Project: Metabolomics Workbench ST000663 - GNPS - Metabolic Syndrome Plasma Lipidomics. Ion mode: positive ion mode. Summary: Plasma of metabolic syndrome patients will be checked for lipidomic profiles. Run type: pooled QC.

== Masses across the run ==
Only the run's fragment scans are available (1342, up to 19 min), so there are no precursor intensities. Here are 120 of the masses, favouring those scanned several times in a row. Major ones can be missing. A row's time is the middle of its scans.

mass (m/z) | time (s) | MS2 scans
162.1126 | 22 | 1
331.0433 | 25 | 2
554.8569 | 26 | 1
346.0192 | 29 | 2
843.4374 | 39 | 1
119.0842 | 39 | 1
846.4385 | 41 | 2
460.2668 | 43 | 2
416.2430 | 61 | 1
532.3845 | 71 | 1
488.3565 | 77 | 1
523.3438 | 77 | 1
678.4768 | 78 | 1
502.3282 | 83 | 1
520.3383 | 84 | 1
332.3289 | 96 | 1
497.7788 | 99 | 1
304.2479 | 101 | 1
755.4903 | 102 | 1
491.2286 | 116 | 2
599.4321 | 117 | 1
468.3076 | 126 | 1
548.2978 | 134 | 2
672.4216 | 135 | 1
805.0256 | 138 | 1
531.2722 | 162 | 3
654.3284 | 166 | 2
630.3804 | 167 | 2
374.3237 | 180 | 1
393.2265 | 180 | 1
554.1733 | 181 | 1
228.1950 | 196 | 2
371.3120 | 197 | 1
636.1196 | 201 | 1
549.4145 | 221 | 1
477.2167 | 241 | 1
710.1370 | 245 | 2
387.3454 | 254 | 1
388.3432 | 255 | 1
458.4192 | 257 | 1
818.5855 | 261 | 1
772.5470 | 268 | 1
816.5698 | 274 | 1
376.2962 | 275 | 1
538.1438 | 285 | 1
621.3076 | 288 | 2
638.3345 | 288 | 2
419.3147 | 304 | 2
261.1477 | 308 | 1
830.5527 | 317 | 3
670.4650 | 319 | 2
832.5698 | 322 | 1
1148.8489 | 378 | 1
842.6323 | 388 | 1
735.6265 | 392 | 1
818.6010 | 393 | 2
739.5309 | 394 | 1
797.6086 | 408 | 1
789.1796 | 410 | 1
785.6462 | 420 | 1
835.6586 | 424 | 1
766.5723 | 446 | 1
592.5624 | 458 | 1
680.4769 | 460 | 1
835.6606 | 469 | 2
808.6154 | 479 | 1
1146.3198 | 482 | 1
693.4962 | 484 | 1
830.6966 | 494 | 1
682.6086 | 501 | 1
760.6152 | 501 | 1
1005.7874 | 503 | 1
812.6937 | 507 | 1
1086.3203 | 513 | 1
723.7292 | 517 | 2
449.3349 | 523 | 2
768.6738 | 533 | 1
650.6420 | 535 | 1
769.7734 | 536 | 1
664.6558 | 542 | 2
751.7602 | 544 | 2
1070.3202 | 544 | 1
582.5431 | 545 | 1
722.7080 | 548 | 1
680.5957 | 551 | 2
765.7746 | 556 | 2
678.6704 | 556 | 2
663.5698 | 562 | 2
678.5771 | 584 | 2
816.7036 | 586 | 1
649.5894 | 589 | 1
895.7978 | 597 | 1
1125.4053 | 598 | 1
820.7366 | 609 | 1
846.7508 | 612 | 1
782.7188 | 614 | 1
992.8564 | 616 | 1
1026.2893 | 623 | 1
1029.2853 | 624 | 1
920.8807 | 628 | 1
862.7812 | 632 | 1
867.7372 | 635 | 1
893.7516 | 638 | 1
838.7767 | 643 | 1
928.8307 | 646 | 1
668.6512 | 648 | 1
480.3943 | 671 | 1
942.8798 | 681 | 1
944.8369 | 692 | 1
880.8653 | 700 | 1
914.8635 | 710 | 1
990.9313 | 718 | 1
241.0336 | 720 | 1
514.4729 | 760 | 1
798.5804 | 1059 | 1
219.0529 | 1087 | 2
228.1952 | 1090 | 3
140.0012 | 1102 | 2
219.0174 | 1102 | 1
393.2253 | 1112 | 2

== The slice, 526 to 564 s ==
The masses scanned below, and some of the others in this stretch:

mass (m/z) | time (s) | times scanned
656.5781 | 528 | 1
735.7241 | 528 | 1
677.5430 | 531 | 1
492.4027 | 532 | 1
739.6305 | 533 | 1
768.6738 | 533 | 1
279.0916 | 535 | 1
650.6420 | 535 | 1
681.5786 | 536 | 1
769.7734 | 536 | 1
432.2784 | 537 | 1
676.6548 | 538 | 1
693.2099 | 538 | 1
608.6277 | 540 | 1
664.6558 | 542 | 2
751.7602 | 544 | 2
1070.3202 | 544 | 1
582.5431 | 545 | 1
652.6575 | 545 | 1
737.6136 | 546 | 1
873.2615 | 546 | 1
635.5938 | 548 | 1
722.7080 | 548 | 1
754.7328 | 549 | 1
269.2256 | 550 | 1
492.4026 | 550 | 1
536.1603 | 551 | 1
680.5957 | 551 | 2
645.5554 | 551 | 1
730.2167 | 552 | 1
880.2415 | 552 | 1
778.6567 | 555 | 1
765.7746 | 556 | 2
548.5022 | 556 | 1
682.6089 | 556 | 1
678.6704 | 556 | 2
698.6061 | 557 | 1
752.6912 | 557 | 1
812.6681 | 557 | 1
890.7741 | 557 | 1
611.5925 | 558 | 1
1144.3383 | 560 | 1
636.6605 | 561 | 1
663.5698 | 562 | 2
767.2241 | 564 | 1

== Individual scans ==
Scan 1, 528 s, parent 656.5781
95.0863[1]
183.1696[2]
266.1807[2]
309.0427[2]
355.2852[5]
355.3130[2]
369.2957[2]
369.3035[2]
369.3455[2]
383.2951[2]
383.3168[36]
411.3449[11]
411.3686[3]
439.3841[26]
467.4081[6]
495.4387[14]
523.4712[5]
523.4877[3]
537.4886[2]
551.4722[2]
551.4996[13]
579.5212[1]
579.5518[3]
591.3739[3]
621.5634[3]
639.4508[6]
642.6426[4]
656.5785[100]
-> [M+NH4]+ of TG 36:0, C39H74O6 (rule-based lipid annotation).
Assigned peaks: 355.2852 = C21H39O4+; 383.3168 = C23H43O4+; 411.3449 = C25H47O4+; 467.4081 = C29H55O4+; 495.4387 = C31H59O4+; 523.4712 = C33H63O4+; 523.4877 = C37H63O+; 537.4886 = C34H65O4+; 656.5785 = precursor

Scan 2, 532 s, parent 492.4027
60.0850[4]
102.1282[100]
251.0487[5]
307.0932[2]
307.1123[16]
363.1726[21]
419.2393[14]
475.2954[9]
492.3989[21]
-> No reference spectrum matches. Candidate ion formulas, none certain: C30H54NO4+, score 0.24. Small ions: 102.1282 C6H16N+.

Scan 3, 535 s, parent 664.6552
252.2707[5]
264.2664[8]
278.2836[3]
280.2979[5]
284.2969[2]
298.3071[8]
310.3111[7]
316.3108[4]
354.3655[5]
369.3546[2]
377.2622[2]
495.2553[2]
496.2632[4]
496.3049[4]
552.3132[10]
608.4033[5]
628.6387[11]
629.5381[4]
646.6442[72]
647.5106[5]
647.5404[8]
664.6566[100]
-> Best ion formula, uncertain: C43H86NO3+. A better scan would help confirm this.

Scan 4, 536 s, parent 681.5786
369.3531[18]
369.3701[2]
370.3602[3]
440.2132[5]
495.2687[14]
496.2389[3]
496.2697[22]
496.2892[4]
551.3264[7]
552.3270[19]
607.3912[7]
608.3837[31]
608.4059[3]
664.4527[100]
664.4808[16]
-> Best ion formula, uncertain: C45H77O4+. Some main peaks are unassigned, so the spectrum may be mixed.

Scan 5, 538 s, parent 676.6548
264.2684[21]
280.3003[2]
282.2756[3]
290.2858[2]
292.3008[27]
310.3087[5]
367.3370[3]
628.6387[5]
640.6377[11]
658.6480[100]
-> Tentatively the lipid Cer 44:2;O2 (C44H85NO3, [M+H]+).
Assigned peaks: 264.2684 = C18H34N+; 292.3008 = C20H38N+; 310.3087 = C20H40NO+; 628.6387 = C43H82NO+ (loss of CH4O2); 640.6377 = C44H82NO+ (loss of 2 H2O); 658.6480 = C44H84NO2+ (loss of H2O)

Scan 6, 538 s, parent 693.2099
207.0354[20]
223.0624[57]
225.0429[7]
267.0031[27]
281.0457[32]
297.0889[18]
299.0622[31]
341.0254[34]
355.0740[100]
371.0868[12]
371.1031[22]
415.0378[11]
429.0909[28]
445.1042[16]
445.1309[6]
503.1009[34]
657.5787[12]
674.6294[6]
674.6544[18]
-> Likely siloxane background ion. A better scan would help confirm this.

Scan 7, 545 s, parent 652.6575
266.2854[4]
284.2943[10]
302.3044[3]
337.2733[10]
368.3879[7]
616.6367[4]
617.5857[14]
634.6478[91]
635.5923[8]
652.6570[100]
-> Tentative: Cer 42:0;O2 (C42H85NO3, [M+H]+).
Assigned peaks: 266.2854 = C18H36N+; 284.2943 = C18H38NO+; 302.3044 = C18H40NO2+; 368.3879 = C24H50NO+; 616.6367 = C42H82NO+ (loss of 2 H2O); 634.6478 = C42H84NO2+ (loss of H2O); 652.6570 = precursor

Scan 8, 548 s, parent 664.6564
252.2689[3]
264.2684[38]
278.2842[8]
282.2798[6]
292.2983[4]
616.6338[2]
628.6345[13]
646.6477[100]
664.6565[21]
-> Lipid: Cer 18:1;O2/25:0 (C43H85NO3, [M+H]+).
Assigned peaks: 264.2684 = C18H34N+; 278.2842 = C19H36N+; 282.2798 = C18H36NO+; 292.2983 = C20H38N+; 646.6477 = C43H84NO2+ (loss of H2O); 664.6565 = precursor

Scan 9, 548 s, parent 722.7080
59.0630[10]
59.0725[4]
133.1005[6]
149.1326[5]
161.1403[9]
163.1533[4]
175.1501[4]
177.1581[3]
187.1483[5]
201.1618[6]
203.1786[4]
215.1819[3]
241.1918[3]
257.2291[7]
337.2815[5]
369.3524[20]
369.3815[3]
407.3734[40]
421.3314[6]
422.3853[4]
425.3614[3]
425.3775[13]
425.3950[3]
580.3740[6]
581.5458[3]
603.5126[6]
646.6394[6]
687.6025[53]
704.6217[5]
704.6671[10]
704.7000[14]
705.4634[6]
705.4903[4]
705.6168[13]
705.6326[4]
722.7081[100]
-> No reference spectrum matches. Formula: undetermined. Losses from the precursor: H2O to 704.7000. Small ions: 161.1403 C6H17N4O+, 149.1326 C11H17+.

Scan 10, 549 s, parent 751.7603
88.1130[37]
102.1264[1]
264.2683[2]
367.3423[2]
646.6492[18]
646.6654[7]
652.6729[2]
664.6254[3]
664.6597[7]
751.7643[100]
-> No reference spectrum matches. Candidate ion formulas, none certain: C48H99N2O3+, score 0.13. Small ions: 88.1130 C5H14N+.

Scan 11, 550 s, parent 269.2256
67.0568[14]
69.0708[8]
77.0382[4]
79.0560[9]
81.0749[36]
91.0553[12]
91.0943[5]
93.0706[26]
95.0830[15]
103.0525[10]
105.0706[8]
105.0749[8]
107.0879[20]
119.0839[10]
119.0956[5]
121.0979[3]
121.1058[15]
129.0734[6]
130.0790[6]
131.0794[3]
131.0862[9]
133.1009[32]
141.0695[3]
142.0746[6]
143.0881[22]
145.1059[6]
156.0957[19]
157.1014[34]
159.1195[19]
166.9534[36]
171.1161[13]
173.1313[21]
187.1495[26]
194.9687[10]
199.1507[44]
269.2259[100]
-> Best ion formula, uncertain: C20H29+.

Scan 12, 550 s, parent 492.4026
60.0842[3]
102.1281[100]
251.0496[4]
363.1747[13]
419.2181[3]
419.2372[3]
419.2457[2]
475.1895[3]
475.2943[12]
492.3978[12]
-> Best ion formula, uncertain: C30H54NO4+. A better scan would help confirm this.

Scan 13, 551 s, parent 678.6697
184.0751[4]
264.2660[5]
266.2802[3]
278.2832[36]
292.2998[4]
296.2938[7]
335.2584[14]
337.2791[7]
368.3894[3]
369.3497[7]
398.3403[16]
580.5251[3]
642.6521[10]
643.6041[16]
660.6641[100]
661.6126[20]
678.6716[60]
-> Likely formula C44H87NO3 ([M+H]+, ion C44H88NO3+).
Assigned peaks: 278.2832 = C19H36N+; 296.2938 = C19H38NO+; 369.3497 = C27H45+; 642.6521 = C44H84NO+ (loss of 2 H2O); 660.6641 = C44H86NO2+ (loss of H2O); 678.6716 = precursor

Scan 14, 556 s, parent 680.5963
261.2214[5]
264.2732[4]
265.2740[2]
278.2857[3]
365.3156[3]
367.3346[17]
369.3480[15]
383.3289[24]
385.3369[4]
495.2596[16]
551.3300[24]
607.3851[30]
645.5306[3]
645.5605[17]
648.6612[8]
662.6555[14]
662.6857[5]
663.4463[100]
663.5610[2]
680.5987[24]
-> Best ion formula, uncertain: C45H78NO3+. A better scan would help confirm this. Some main peaks are unassigned, so the spectrum may be mixed.

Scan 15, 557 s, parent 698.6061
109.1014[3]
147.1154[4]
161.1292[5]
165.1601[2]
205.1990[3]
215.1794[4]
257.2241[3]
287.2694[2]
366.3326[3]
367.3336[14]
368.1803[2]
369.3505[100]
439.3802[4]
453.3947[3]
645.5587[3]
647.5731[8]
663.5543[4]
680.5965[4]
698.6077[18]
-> Likely formula C45H76O4 ([M+NH4]+, ion C45H80NO4+).
Assigned peaks: 369.3505 = C27H45+; 439.3802 = C27H51O4+; 698.6077 = precursor

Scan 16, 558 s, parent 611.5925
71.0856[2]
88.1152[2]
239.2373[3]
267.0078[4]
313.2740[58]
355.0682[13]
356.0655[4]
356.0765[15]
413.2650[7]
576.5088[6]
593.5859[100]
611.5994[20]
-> Best ion formula, uncertain: C39H79O4+.
Assigned peaks: 313.2740 = C19H37O3+; 593.5859 = C39H77O3+ (loss of H2O); 611.5994 = precursor

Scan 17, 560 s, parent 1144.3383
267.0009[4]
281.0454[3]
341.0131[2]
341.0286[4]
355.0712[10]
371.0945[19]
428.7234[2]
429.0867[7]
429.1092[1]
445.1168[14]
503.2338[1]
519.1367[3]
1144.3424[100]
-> Likely siloxane background ion.

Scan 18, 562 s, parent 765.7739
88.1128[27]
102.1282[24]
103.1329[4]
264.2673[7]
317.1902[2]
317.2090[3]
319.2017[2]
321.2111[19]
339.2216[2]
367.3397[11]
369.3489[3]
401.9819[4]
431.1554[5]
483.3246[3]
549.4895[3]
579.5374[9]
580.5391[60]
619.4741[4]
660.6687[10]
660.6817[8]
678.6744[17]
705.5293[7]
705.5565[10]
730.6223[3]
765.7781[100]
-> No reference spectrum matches. Formula: undetermined. Small ions: 102.1282 C6H16N+, 88.1128 C5H14N+.

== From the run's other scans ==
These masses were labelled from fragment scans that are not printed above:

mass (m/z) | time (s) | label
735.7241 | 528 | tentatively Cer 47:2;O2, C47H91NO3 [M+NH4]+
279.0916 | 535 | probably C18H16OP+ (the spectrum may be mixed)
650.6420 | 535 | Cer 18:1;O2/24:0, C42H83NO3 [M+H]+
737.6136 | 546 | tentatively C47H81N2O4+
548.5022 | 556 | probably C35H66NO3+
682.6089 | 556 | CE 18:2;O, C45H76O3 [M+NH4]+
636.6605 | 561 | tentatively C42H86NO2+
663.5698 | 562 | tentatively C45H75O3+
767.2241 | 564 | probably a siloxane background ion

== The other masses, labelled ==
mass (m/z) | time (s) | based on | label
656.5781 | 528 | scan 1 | TG 36:0, C39H74O6 [M+NH4]+
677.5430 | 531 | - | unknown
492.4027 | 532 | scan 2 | unknown
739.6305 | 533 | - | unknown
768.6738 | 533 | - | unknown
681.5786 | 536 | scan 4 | tentatively C45H77O4+ (the spectrum may be mixed)
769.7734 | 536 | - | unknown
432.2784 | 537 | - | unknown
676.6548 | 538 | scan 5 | tentatively Cer 44:2;O2, C44H85NO3 [M+H]+
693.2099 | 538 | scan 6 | probably a siloxane background ion
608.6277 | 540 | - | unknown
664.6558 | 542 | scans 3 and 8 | Cer 18:1;O2/25:0, C43H85NO3 [M+H]+
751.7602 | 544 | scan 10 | unknown
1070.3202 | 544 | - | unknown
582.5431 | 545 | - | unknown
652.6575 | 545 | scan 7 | tentatively Cer 42:0;O2 or an isomer, C42H85NO3 [M+H]+
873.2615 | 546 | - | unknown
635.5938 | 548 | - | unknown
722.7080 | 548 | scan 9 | unknown
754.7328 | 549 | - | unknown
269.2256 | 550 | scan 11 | tentatively C20H29+
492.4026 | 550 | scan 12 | tentatively C30H54NO4+
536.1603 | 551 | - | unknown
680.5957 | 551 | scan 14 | tentatively C45H78NO3+ (the spectrum may be mixed)
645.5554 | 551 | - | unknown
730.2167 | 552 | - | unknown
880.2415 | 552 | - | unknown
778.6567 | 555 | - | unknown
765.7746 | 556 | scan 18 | unknown
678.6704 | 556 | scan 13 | probably C44H87NO3 [M+H]+
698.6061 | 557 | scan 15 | probably C45H76O4 [M+NH4]+
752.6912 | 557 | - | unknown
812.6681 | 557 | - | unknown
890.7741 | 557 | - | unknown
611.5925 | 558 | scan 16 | tentatively C39H79O4+
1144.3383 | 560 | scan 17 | probably a siloxane background ion